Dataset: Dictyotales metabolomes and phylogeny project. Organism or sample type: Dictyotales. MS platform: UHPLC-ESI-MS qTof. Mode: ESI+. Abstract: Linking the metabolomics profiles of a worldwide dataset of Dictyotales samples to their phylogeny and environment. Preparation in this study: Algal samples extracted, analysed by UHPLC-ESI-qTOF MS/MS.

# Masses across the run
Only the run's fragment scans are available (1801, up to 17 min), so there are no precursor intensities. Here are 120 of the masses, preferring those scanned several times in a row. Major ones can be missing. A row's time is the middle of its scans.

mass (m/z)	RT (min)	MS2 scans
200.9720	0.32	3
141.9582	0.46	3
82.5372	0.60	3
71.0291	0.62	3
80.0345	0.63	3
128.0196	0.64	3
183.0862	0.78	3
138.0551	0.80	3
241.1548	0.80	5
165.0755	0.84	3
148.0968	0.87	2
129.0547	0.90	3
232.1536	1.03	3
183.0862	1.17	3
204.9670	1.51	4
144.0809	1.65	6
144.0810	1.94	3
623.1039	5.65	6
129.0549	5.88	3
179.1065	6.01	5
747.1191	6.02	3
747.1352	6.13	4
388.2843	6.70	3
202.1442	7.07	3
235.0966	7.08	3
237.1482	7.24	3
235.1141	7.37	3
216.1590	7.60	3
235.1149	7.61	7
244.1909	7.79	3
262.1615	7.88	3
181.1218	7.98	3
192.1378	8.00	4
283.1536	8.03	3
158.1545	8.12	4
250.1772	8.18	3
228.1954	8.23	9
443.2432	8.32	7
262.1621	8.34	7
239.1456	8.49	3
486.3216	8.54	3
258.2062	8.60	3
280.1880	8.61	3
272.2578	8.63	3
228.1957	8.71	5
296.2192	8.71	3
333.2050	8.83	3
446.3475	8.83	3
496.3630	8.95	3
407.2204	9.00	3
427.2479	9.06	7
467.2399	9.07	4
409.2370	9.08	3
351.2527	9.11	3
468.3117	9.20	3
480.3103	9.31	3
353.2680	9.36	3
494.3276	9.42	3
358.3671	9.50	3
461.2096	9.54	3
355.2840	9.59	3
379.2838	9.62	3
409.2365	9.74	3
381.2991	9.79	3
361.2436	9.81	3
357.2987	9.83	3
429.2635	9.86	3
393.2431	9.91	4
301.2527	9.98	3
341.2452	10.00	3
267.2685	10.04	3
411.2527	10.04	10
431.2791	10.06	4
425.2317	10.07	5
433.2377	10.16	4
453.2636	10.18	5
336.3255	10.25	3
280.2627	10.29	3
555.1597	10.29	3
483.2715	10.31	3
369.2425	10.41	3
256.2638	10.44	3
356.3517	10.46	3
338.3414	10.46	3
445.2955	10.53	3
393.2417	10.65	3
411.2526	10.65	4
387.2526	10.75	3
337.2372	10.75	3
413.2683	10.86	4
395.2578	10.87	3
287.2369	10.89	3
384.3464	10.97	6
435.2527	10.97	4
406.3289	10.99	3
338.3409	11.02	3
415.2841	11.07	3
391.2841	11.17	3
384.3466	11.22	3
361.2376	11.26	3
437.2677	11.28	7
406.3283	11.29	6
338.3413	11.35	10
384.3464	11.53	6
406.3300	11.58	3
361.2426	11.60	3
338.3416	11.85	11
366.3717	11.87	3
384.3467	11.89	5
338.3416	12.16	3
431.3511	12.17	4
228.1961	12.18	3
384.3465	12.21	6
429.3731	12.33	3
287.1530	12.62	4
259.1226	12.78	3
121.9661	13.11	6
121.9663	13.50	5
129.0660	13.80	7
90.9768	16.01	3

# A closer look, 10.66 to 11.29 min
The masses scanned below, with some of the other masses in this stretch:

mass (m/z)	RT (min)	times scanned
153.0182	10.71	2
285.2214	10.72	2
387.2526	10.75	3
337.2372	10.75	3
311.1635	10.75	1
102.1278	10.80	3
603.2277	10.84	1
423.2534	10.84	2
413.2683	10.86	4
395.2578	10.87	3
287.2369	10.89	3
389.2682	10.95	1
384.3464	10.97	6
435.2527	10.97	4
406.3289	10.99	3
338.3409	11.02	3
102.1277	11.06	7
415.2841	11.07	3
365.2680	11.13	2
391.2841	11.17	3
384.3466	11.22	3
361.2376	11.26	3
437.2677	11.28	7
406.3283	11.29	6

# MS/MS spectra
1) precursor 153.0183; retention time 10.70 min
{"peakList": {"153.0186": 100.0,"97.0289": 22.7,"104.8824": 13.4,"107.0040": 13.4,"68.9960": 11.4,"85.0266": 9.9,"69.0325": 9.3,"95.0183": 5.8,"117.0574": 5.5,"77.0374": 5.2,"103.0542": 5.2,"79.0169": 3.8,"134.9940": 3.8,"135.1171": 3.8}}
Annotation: Ion formula probably C7H5O4+.

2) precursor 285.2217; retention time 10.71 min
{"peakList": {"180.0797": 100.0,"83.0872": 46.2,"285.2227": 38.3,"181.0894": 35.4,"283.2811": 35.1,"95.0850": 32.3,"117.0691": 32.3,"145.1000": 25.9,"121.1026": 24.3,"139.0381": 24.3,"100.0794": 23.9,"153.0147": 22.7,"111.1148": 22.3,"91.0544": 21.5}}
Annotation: Ion formula probably C20H29O+. This scan alone may not settle the call. Some main peaks are unassigned, so the spectrum may be mixed.

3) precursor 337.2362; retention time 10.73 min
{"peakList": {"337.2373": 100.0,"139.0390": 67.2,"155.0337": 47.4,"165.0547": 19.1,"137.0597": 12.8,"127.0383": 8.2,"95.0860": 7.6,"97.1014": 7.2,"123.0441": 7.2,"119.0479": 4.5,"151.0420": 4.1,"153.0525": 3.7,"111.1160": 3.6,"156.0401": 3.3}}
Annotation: The ion is C20H33O4+. Estimated probability 1.00. Likely class: Organooxygen compounds.
Annotated peaks:
- 337.2373 C20H33O4+ (precursor)
- 165.0547 C9H9O3+
- 155.0337 C7H7O4+
- 139.0390 C7H7O3+
- 137.0597 C8H9O2+
- 127.0383 C6H7O3+
- 123.0441 C7H7O2+
- 111.1160 C8H15+
- 97.1014 C7H13+
- 95.0860 C7H11+

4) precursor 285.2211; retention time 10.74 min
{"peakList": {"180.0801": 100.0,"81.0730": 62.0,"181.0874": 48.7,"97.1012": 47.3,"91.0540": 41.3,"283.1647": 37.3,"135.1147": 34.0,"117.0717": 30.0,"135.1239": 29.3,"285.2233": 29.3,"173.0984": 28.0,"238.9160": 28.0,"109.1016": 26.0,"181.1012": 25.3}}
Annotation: Ion formula probably C20H29O+. Some main peaks are unassigned, so the spectrum may be mixed.

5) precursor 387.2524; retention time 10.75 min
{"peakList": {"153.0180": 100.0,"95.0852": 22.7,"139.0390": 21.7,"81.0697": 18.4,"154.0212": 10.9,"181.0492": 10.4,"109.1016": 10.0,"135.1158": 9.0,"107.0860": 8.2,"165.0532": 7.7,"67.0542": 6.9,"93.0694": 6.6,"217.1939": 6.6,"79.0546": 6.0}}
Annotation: Ion C24H35O4+, likely [M+H]+ of C24H34O4; structure open. Estimated probability 0.81.
Ranked candidates for C24H34O4 [M+H]+:
- Moniliferanone C, CCC=CCC=CCC=CCCCCCCCC(=O)c1c(O)cc(O)cc1O (0.48)
- not listed (0.52)
Annotated peaks:
- 217.1939 C16H25+
- 181.0492 C9H9O4+
- 153.0180 C7H5O4+
- 139.0390 C7H7O3+
- 135.1158 C10H15+
- 109.1016 C8H13+
- 107.0860 C8H11+
- 95.0852 C7H11+
- 93.0694 C7H9+
- 81.0697 C6H9+
- 79.0546 C6H7+
- 67.0542 C5H7+

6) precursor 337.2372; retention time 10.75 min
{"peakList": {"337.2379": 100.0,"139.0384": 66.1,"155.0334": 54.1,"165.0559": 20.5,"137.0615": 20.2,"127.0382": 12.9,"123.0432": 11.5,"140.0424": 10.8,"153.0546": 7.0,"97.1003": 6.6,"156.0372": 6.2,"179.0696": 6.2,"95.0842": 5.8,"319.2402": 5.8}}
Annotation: Ion C20H33O4+, likely [M+H]+ of C20H32O4; structure open. Estimated probability 0.94.
Ranked candidates for C20H32O4 [M+H]+:
- 1-[2,4,6-trihydroxyphenyl]-1-tetradecanone, CCCCCCCCCCCCCC(=O)c1c(O)cc(O)cc1O (0.46)
- 1-(2,3,4-trihydroxyphenyl)tetradecan-1-one, CCCCCCCCCCCCCC(=O)c1ccc(O)c(O)c1O (0.06)
- not listed (0.48)
Annotated peaks:
- 337.2379 C20H33O4+ (precursor)
- 179.0696 C10H11O3+
- 155.0334 C7H7O4+
- 153.0546 C8H9O3+
- 139.0384 C7H7O3+
- 127.0382 C6H7O3+
- 123.0432 C7H7O2+
- 97.1003 C7H13+

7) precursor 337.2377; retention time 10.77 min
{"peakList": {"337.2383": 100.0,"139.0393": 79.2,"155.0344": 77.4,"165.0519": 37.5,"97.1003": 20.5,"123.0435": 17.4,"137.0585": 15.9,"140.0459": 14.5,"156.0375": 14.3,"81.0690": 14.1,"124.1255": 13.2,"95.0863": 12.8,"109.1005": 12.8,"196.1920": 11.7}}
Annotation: Ion C20H33O4+, likely [M+H]+ of C20H32O4; structure open. Estimated probability 0.91. Likely class: Organooxygen compounds.
Ranked candidates for C20H32O4 [M+H]+:
- 1-[2,4,6-trihydroxyphenyl]-1-tetradecanone, CCCCCCCCCCCCCC(=O)c1c(O)cc(O)cc1O (0.46)
- 1-(2,3,4-trihydroxyphenyl)tetradecan-1-one, CCCCCCCCCCCCCC(=O)c1ccc(O)c(O)c1O (0.06)
- not listed (0.48)
Annotated peaks:
- 337.2383 C20H33O4+ (precursor)
- 155.0344 C7H7O4+
- 140.0459 C7H8O3+•
- 139.0393 C7H7O3+
- 123.0435 C7H7O2+
- 109.1005 C8H13+
- 97.1003 C7H13+
- 95.0863 C7H11+
- 81.0690 C6H9+

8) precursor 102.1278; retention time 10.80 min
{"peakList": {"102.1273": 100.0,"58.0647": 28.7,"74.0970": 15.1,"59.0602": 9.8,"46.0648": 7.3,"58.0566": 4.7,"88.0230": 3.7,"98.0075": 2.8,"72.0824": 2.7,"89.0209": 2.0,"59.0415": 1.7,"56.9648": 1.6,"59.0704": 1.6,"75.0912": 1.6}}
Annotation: Tentatively Triethylamine, CCN(CC)CC (C6H15N, [M+H]+). Estimated probability 0.63. Likely class: Organonitrogen compounds. This scan alone may not settle the call.
Ranked candidates for C6H15N [M+H]+:
- Triethylamine, CCN(CC)CC (0.63)
- not listed (0.37)
Annotated peaks:
- 102.1273 C6H16N+ (precursor)
- 74.0970 C4H12N+ loss of C2H4
- 58.0647 C3H8N+ loss of C3H8
- 46.0648 C2H8N+ loss of C4H8

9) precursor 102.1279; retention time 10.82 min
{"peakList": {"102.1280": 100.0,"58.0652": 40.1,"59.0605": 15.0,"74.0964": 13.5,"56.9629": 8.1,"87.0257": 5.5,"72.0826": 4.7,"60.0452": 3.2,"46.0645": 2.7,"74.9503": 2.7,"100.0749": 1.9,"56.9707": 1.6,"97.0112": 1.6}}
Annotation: Tentatively Triethylamine, CCN(CC)CC (C6H15N, [M+H]+). Estimated probability 0.63. Likely class: Organonitrogen compounds. This scan alone may not settle the call.
Ranked candidates for C6H15N [M+H]+:
- Triethylamine, CCN(CC)CC (0.63)
- not listed (0.37)
Annotated peaks:
- 102.1280 C6H16N+ (precursor)
- 74.0964 C4H12N+ loss of C2H4
- 58.0652 C3H8N+ loss of C3H8
- 46.0645 C2H8N+ loss of C4H8

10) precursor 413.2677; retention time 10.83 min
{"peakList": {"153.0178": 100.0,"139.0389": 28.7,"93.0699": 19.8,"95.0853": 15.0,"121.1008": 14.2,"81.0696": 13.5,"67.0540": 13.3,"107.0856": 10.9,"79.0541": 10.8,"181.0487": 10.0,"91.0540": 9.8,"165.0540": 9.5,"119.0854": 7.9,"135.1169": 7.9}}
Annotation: [M+H]+ of C26H36O4; a weak lead is Moniliferanone B, CCCCCC=CCC=CCC=CCC=CCCCC(=O)c1c(O)cc(O)cc1O or something close to it. Estimated probability 0.62.
Annotated peaks:
- 181.0487 C9H9O4+
- 165.0540 C9H9O3+
- 153.0178 C7H5O4+
- 139.0389 C7H7O3+
- 135.1169 C10H15+
- 121.1008 C9H13+
- 119.0854 C9H11+
- 107.0856 C8H11+
- 95.0853 C7H11+
- 93.0699 C7H9+
- 91.0540 C7H7+
- 81.0696 C6H9+
- 79.0541 C6H7+
- 67.0540 C5H7+

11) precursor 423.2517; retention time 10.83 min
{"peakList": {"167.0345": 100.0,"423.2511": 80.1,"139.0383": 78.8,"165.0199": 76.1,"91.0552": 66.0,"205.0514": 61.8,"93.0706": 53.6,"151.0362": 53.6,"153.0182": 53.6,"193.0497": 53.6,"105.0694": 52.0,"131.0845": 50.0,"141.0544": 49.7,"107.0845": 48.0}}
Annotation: By mass alone: 105.0694 C8H9+, 93.0706 C7H9+. No confident formula. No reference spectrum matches.

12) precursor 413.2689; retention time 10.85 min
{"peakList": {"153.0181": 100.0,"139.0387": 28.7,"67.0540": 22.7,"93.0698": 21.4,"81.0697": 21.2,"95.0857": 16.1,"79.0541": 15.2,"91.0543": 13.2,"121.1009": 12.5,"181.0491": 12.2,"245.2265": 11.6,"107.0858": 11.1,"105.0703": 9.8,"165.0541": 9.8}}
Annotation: [M+H]+ of C26H36O4; a weak lead is Moniliferanone B, CCCCCC=CCC=CCC=CCC=CCCCC(=O)c1c(O)cc(O)cc1O or something close to it. Estimated probability 0.62.
Annotated peaks:
- 245.2265 C18H29+
- 181.0491 C9H9O4+
- 165.0541 C9H9O3+
- 153.0181 C7H5O4+
- 139.0387 C7H7O3+
- 121.1009 C9H13+
- 107.0858 C8H11+
- 105.0703 C8H9+
- 95.0857 C7H11+
- 93.0698 C7H9+
- 91.0543 C7H7+
- 81.0697 C6H9+
- 79.0541 C6H7+
- 67.0540 C5H7+

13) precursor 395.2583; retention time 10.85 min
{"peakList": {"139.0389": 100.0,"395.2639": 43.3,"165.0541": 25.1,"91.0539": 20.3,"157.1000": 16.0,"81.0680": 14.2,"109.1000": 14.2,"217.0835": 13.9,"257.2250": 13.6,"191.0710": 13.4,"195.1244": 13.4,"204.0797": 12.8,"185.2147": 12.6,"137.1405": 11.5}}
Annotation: Elutes with scan 10, and the two masses fit one molecule, C26H36O4, as [M+H]+ there and [M+H-H2O]+ here. The ion is then C26H35O3+.
Annotated peaks:
- 257.2250 C19H29+
- 191.0710 C11H11O3+
- 165.0541 C9H9O3+
- 139.0389 C7H7O3+
- 91.0539 C7H7+

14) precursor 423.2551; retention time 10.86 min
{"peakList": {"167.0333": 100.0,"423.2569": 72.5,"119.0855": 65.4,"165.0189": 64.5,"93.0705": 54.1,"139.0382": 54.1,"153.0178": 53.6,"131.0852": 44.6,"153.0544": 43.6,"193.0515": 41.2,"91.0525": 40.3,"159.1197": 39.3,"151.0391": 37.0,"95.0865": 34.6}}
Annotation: By mass alone: 131.0852 C10H11+, 119.0855 C9H11+, 93.0705 C7H9+. Tentative formulas, best first: C24H39O4S+, score 0.20. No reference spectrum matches.

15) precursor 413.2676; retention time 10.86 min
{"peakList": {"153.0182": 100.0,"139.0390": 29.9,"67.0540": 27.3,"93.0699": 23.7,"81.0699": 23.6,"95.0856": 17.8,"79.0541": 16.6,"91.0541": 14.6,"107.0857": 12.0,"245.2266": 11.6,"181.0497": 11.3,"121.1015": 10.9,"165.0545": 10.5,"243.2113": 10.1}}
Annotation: The ion is C26H37O4+. Estimated probability 0.97.
Annotated peaks:
- 245.2266 C18H29+
- 243.2113 C18H27+
- 181.0497 C9H9O4+
- 165.0545 C9H9O3+
- 153.0182 C7H5O4+
- 139.0390 C7H7O3+
- 121.1015 C9H13+
- 107.0857 C8H11+
- 95.0856 C7H11+
- 93.0699 C7H9+
- 91.0541 C7H7+
- 81.0699 C6H9+
- 79.0541 C6H7+
- 67.0540 C5H7+

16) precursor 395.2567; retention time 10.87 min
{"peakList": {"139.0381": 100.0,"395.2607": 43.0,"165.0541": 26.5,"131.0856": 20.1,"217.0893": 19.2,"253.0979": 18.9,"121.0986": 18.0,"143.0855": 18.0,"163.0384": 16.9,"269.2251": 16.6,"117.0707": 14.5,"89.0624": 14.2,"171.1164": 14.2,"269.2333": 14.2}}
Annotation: Appears at about the same time as scan 10, and the two masses fit one molecule, C26H36O4, as [M+H]+ there and [M+H-H2O]+ here. So this ion is probably C26H35O3+.
Annotated peaks:
- 395.2607 C26H35O3+ (precursor)
- 269.2251 C20H29+
- 171.1164 C13H15+
- 165.0541 C9H9O3+
- 163.0384 C9H7O3+
- 143.0855 C11H11+
- 139.0381 C7H7O3+
- 131.0856 C10H11+
- 117.0707 C9H9+

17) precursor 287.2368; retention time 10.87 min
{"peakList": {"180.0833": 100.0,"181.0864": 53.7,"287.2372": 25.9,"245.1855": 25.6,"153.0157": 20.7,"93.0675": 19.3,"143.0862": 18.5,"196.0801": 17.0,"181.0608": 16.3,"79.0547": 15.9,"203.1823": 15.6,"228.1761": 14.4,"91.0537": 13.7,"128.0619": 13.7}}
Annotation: Ion formula probably C20H31O+. Some main peaks are unassigned, so the spectrum may be mixed.

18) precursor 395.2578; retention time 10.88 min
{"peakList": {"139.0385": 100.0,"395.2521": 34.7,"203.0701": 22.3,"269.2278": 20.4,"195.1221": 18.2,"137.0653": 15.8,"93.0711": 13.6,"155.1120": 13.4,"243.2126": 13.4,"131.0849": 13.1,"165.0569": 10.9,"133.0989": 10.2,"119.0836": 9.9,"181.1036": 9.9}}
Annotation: Comes out with scan 10, and the two masses fit one molecule, C26H36O4, as [M+H]+ there and [M+H-H2O]+ here. So this ion is probably C26H35O3+.
Annotated peaks:
- 203.0701 C12H11O3+
- 139.0385 C7H7O3+
- 131.0849 C10H11+

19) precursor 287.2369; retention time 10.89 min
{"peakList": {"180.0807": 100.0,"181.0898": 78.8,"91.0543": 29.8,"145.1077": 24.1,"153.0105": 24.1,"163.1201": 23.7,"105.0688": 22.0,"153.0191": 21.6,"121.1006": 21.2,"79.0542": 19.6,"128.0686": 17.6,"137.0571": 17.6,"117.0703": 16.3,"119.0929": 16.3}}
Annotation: The ion is C20H31O+. This scan alone may not settle the call. Some main peaks are unassigned, so the spectrum may be mixed.

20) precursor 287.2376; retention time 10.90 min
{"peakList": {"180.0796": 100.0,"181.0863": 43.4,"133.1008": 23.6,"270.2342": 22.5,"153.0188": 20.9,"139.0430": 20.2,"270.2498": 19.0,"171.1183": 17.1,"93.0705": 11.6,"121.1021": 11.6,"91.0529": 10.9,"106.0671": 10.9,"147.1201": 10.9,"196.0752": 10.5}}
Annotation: The ion is C20H31O+. This scan alone may not settle the call. Some main peaks are unassigned, so the spectrum may be mixed.

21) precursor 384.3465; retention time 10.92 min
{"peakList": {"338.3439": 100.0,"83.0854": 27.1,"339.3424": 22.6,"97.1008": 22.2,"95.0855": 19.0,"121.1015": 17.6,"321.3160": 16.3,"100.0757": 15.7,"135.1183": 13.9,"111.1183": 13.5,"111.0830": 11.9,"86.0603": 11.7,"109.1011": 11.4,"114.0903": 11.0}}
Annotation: Ion C23H46NO3+, likely [M+H]+ of C23H45NO3; structure open.

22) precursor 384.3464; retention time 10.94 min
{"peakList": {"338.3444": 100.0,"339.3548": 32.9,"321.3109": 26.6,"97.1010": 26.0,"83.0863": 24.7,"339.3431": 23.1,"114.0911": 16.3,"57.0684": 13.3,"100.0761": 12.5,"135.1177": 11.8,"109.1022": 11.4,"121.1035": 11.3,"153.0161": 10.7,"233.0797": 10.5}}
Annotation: The ion is C23H46NO3+.

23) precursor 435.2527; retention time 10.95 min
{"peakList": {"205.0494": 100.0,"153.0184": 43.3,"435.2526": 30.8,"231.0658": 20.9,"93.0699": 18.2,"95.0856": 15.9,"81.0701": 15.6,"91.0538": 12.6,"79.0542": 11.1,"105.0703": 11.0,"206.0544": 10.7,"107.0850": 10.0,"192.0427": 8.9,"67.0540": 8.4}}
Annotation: Ion formula probably C28H35O4+. Estimated probability 0.53.
Ranked candidates for C28H34O4 [M+H]+:
- CCC=CCC=CCC=CCC=CCC=CCCCc1cc(=O)c2c(O)cc(O)cc2o1 (0.17)
- not listed (0.83)
Annotated peaks:
- 435.2526 C28H35O4+ (precursor)
- 231.0658 C13H11O4+
- 205.0494 C11H9O4+
- 153.0184 C7H5O4+
- 107.0850 C8H11+
- 105.0703 C8H9+
- 95.0856 C7H11+
- 93.0699 C7H9+
- 91.0538 C7H7+
- 81.0701 C6H9+
- 79.0542 C6H7+
- 67.0540 C5H7+

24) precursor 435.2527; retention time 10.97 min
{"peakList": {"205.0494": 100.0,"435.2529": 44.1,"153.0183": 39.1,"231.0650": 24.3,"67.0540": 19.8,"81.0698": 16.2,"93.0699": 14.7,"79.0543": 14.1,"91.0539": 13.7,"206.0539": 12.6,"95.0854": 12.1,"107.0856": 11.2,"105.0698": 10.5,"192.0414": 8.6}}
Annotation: Ion formula probably C28H35O4+. Estimated probability 0.53.
Ranked candidates for C28H34O4 [M+H]+:
- CCC=CCC=CCC=CCC=CCC=CCCCc1cc(=O)c2c(O)cc(O)cc2o1 (0.17)
- not listed (0.83)
Annotated peaks:
- 435.2529 C28H35O4+ (precursor)
- 231.0650 C13H11O4+
- 205.0494 C11H9O4+
- 153.0183 C7H5O4+
- 107.0856 C8H11+
- 105.0698 C8H9+
- 95.0854 C7H11+
- 93.0699 C7H9+
- 91.0539 C7H7+
- 81.0698 C6H9+
- 79.0543 C6H7+
- 67.0540 C5H7+

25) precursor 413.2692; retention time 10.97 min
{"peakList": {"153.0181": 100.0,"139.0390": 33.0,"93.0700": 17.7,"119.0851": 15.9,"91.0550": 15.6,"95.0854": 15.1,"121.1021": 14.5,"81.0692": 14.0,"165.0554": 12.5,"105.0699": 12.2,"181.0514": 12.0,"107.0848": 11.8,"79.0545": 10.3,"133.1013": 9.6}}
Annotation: [M+H]+ of C26H36O4; a weak lead is Moniliferanone B, CCCCCC=CCC=CCC=CCC=CCCCC(=O)c1c(O)cc(O)cc1O or something close to it. Estimated probability 0.62.
Annotated peaks:
- 165.0554 C9H9O3+
- 153.0181 C7H5O4+
- 139.0390 C7H7O3+
- 133.1013 C10H13+
- 121.1021 C9H13+
- 119.0851 C9H11+
- 107.0848 C8H11+
- 105.0699 C8H9+
- 95.0854 C7H11+
- 93.0700 C7H9+
- 91.0550 C7H7+
- 81.0692 C6H9+
- 79.0545 C6H7+

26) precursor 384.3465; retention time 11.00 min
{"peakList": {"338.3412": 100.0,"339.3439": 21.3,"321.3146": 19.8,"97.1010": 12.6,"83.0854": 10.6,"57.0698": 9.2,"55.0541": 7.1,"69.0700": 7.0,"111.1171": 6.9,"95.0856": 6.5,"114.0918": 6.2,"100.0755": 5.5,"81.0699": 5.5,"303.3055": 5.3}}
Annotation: Ion C23H46NO3+, likely [M+H]+ of C23H45NO3; structure open. Estimated probability 0.94. Likely class: Fatty Acyls.
Annotated peaks:
- 338.3412 C22H44NO+ loss of CH2O2
- 321.3146 C22H41O+ loss of CH5NO2
- 303.3055 C22H39+
- 114.0918 C6H12NO+
- 111.1171 C8H15+
- 100.0755 C5H10NO+
- 97.1010 C7H13+
- 95.0856 C7H11+
- 83.0854 C6H11+
- 81.0699 C6H9+
- 69.0700 C5H9+
- 57.0698 C4H9+
- 55.0541 C4H7+

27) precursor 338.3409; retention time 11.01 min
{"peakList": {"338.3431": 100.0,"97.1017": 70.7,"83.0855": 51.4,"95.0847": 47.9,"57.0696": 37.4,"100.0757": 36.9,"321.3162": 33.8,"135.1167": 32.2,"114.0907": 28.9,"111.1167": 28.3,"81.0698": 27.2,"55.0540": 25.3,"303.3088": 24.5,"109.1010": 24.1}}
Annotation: C22H43NO, seen as [M+H]+: FA 22:1 amide. Class: fatty acid amide.
Annotated peaks:
- 338.3431 C22H44NO+ (precursor)
- 321.3162 C22H41O+ loss of NH3
- 135.1167 C10H15+
- 114.0907 C6H12NO+
- 111.1167 C8H15+
- 109.1010 C8H13+
- 100.0757 C5H10NO+
- 97.1017 C7H13+
- 95.0847 C7H11+
- 83.0855 C6H11+
- 81.0698 C6H9+
- 57.0696 C4H9+
- 55.0540 C4H7+

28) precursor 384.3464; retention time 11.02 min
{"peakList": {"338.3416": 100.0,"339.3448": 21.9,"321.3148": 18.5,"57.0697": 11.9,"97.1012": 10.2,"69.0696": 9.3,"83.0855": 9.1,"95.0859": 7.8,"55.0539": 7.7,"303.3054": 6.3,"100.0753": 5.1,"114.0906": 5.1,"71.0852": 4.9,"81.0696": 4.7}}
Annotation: Ion C23H46NO3+, likely [M+H]+ of C23H45NO3; structure open. Estimated probability 0.95.
Annotated peaks:
- 338.3416 C22H44NO+ loss of CH2O2
- 321.3148 C22H41O+ loss of CH5NO2
- 303.3054 C22H39+
- 114.0906 C6H12NO+
- 100.0753 C5H10NO+
- 97.1012 C7H13+
- 95.0859 C7H11+
- 83.0855 C6H11+
- 81.0696 C6H9+
- 71.0852 C5H11+
- 69.0696 C5H9+
- 57.0697 C4H9+
- 55.0539 C4H7+

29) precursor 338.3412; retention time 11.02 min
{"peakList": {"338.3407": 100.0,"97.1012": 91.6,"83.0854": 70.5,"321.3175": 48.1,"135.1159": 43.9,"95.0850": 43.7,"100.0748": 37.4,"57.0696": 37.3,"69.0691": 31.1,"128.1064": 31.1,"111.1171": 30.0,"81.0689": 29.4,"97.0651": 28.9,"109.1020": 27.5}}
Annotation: The ion is C22H44NO+. Estimated probability 1.00. Likely class: Fatty Acyls.
Annotated peaks:
- 338.3407 C22H44NO+ (precursor)
- 135.1159 C10H15+
- 128.1064 C7H14NO+
- 111.1171 C8H15+
- 109.1020 C8H13+
- 100.0748 C5H10NO+
- 97.1012 C7H13+
- 97.0651 C6H9O+
- 95.0850 C7H11+
- 83.0854 C6H11+
- 81.0689 C6H9+
- 69.0691 C5H9+
- 57.0696 C4H9+

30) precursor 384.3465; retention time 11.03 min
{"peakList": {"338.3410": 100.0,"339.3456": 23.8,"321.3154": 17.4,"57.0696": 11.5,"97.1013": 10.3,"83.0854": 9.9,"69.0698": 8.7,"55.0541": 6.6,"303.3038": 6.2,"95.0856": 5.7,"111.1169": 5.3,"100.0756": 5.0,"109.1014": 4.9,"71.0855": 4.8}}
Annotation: Ion C23H46NO3+, likely [M+H]+ of C23H45NO3; structure open. Estimated probability 0.94. Likely class: Fatty Acyls.
Annotated peaks:
- 338.3410 C22H44NO+ loss of CH2O2
- 321.3154 C22H41O+ loss of CH5NO2
- 303.3038 C22H39+
- 111.1169 C8H15+
- 109.1014 C8H13+
- 100.0756 C5H10NO+
- 97.1013 C7H13+
- 95.0856 C7H11+
- 83.0854 C6H11+
- 71.0855 C5H11+
- 69.0698 C5H9+
- 57.0696 C4H9+
- 55.0541 C4H7+

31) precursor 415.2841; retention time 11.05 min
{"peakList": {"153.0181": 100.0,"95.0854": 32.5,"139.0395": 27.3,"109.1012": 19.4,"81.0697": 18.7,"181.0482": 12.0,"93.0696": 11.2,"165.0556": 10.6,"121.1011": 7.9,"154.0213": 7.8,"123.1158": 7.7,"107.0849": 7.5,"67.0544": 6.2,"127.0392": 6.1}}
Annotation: Ion C26H39O4+, likely [M+H]+ of C26H38O4; structure open. Estimated probability 0.78.
Ranked candidates for C26H38O4 [M+H]+:
- CCCCCC=CCC=CCCCCC=CCCCC(=O)c1c(O)cc(O)cc1O (in silico) (0.16)
- not listed (0.84)
Annotated peaks:
- 153.0181 C7H5O4+
- 139.0395 C7H7O3+
- 127.0392 C6H7O3+
- 123.1158 C9H15+
- 121.1011 C9H13+
- 109.1012 C8H13+
- 107.0849 C8H11+
- 95.0854 C7H11+
- 93.0696 C7H9+
- 81.0697 C6H9+
- 67.0544 C5H7+

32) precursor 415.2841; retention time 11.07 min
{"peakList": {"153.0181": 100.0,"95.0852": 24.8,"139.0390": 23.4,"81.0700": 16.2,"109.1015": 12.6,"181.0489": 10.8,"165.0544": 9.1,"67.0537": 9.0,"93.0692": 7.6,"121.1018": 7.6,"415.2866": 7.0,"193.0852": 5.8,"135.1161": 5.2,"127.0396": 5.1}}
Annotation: Ion formula probably C26H39O4+. Estimated probability 0.78.
Annotated peaks:
- 415.2866 C26H39O4+ (precursor)
- 193.0852 C11H13O3+
- 181.0489 C9H9O4+
- 165.0544 C9H9O3+
- 153.0181 C7H5O4+
- 139.0390 C7H7O3+
- 135.1161 C10H15+
- 127.0396 C6H7O3+
- 121.1018 C9H13+
- 109.1015 C8H13+
- 95.0852 C7H11+
- 93.0692 C7H9+
- 81.0700 C6H9+
- 67.0537 C5H7+

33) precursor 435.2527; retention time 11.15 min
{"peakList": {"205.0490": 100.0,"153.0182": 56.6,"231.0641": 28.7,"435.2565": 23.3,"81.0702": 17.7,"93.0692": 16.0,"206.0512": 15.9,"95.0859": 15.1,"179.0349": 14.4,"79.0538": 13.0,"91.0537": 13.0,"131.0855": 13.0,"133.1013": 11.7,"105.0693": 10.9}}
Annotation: Ion formula probably C28H35O4+. Estimated probability 0.53.
Ranked candidates for C28H34O4 [M+H]+:
- CCC=CCC=CCC=CCC=CCC=CCCCc1cc(=O)c2c(O)cc(O)cc2o1 (0.17)
- not listed (0.83)
Annotated peaks:
- 435.2565 C28H35O4+ (precursor)
- 231.0641 C13H11O4+
- 205.0490 C11H9O4+
- 153.0182 C7H5O4+
- 133.1013 C10H13+
- 131.0855 C10H11+
- 105.0693 C8H9+
- 95.0859 C7H11+
- 93.0692 C7H9+
- 91.0537 C7H7+
- 81.0702 C6H9+
- 79.0538 C6H7+

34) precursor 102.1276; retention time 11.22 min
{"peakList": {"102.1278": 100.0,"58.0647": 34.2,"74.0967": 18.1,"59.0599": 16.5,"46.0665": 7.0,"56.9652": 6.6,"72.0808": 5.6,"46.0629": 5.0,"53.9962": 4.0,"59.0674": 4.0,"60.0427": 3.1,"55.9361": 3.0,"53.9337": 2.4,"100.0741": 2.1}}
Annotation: Tentatively Triethylamine, CCN(CC)CC (C6H15N, [M+H]+). Estimated probability 0.61. Likely class: Organonitrogen compounds. This scan alone may not settle the call.
Ranked candidates for C6H15N [M+H]+:
- Triethylamine, CCN(CC)CC (0.61)
- not listed (0.39)
Annotated peaks:
- 102.1278 C6H16N+ (precursor)
- 74.0967 C4H12N+ loss of C2H4
- 72.0808 C4H10N+ loss of C2H6
- 58.0647 C3H8N+ loss of C3H8

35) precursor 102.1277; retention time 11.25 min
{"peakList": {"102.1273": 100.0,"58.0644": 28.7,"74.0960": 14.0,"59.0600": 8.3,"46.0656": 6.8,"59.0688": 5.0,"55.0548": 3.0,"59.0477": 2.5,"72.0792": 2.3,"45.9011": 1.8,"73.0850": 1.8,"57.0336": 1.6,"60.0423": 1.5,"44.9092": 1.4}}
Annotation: Tentatively Triethylamine, CCN(CC)CC (C6H15N, [M+H]+). Estimated probability 0.58. Likely class: Organonitrogen compounds. This scan alone may not settle the call.
Ranked candidates for C6H15N [M+H]+:
- Triethylamine, CCN(CC)CC (0.58)
- not listed (0.42)
Annotated peaks:
- 102.1273 C6H16N+ (precursor)
- 74.0960 C4H12N+ loss of C2H4
- 58.0644 C3H8N+ loss of C3H8
- 55.0548 C4H7+
- 46.0656 C2H8N+ loss of C4H8

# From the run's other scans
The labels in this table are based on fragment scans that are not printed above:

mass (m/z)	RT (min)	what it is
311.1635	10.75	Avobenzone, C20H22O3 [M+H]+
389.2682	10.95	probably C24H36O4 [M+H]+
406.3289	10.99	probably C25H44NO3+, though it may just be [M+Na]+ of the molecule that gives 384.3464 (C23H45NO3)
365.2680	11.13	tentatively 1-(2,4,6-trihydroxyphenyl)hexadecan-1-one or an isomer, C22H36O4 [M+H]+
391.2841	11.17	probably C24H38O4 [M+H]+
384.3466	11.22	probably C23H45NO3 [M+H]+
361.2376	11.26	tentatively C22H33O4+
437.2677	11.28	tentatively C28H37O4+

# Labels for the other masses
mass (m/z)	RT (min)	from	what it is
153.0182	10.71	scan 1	tentatively C7H5O4+
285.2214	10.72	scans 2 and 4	tentatively C20H29O+ (the spectrum may be mixed)
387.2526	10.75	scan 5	probably C24H34O4 [M+H]+
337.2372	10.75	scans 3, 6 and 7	probably C20H32O4 [M+H]+
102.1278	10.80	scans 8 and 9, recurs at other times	tentatively Triethylamine, C6H15N [M+H]+, usually a lab contaminant (perhaps background, or a peak's tail)
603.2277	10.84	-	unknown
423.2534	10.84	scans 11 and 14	unknown
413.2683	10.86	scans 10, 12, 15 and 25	tentatively Moniliferanone B or an isomer, C26H36O4 [M+H]+
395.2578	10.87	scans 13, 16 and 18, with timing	probably [M+H-H2O]+ of the molecule that gives 413.2683 (tentatively Moniliferanone B or an isomer)
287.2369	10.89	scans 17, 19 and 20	tentatively C20H31O+ (the spectrum may be mixed)
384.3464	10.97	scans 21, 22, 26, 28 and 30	probably C23H45NO3 [M+H]+
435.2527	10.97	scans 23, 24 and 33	tentatively C28H35O4+
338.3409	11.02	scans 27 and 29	putatively FA 22:1 amide, C22H43NO [M+H]+, usually a lab contaminant
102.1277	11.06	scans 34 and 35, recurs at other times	tentatively Triethylamine, C6H15N [M+H]+, usually a lab contaminant (perhaps background, or a peak's tail)
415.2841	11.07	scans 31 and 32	probably C26H38O4 [M+H]+
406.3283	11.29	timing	probably [M+Na]+ of the molecule that gives 384.3466 (C23H45NO3)

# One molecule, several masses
- At 10.86 min, 2 masses probably come from one molecule, tentatively Moniliferanone B or an isomer (C26H36O4): 413.2683 [M+H]+ and 395.2578 [M+H-H2O]+.
- At 11.22 min, 2 masses probably come from one molecule, C23H45NO3: 384.3466 [M+H]+ and 406.3283 [M+Na]+.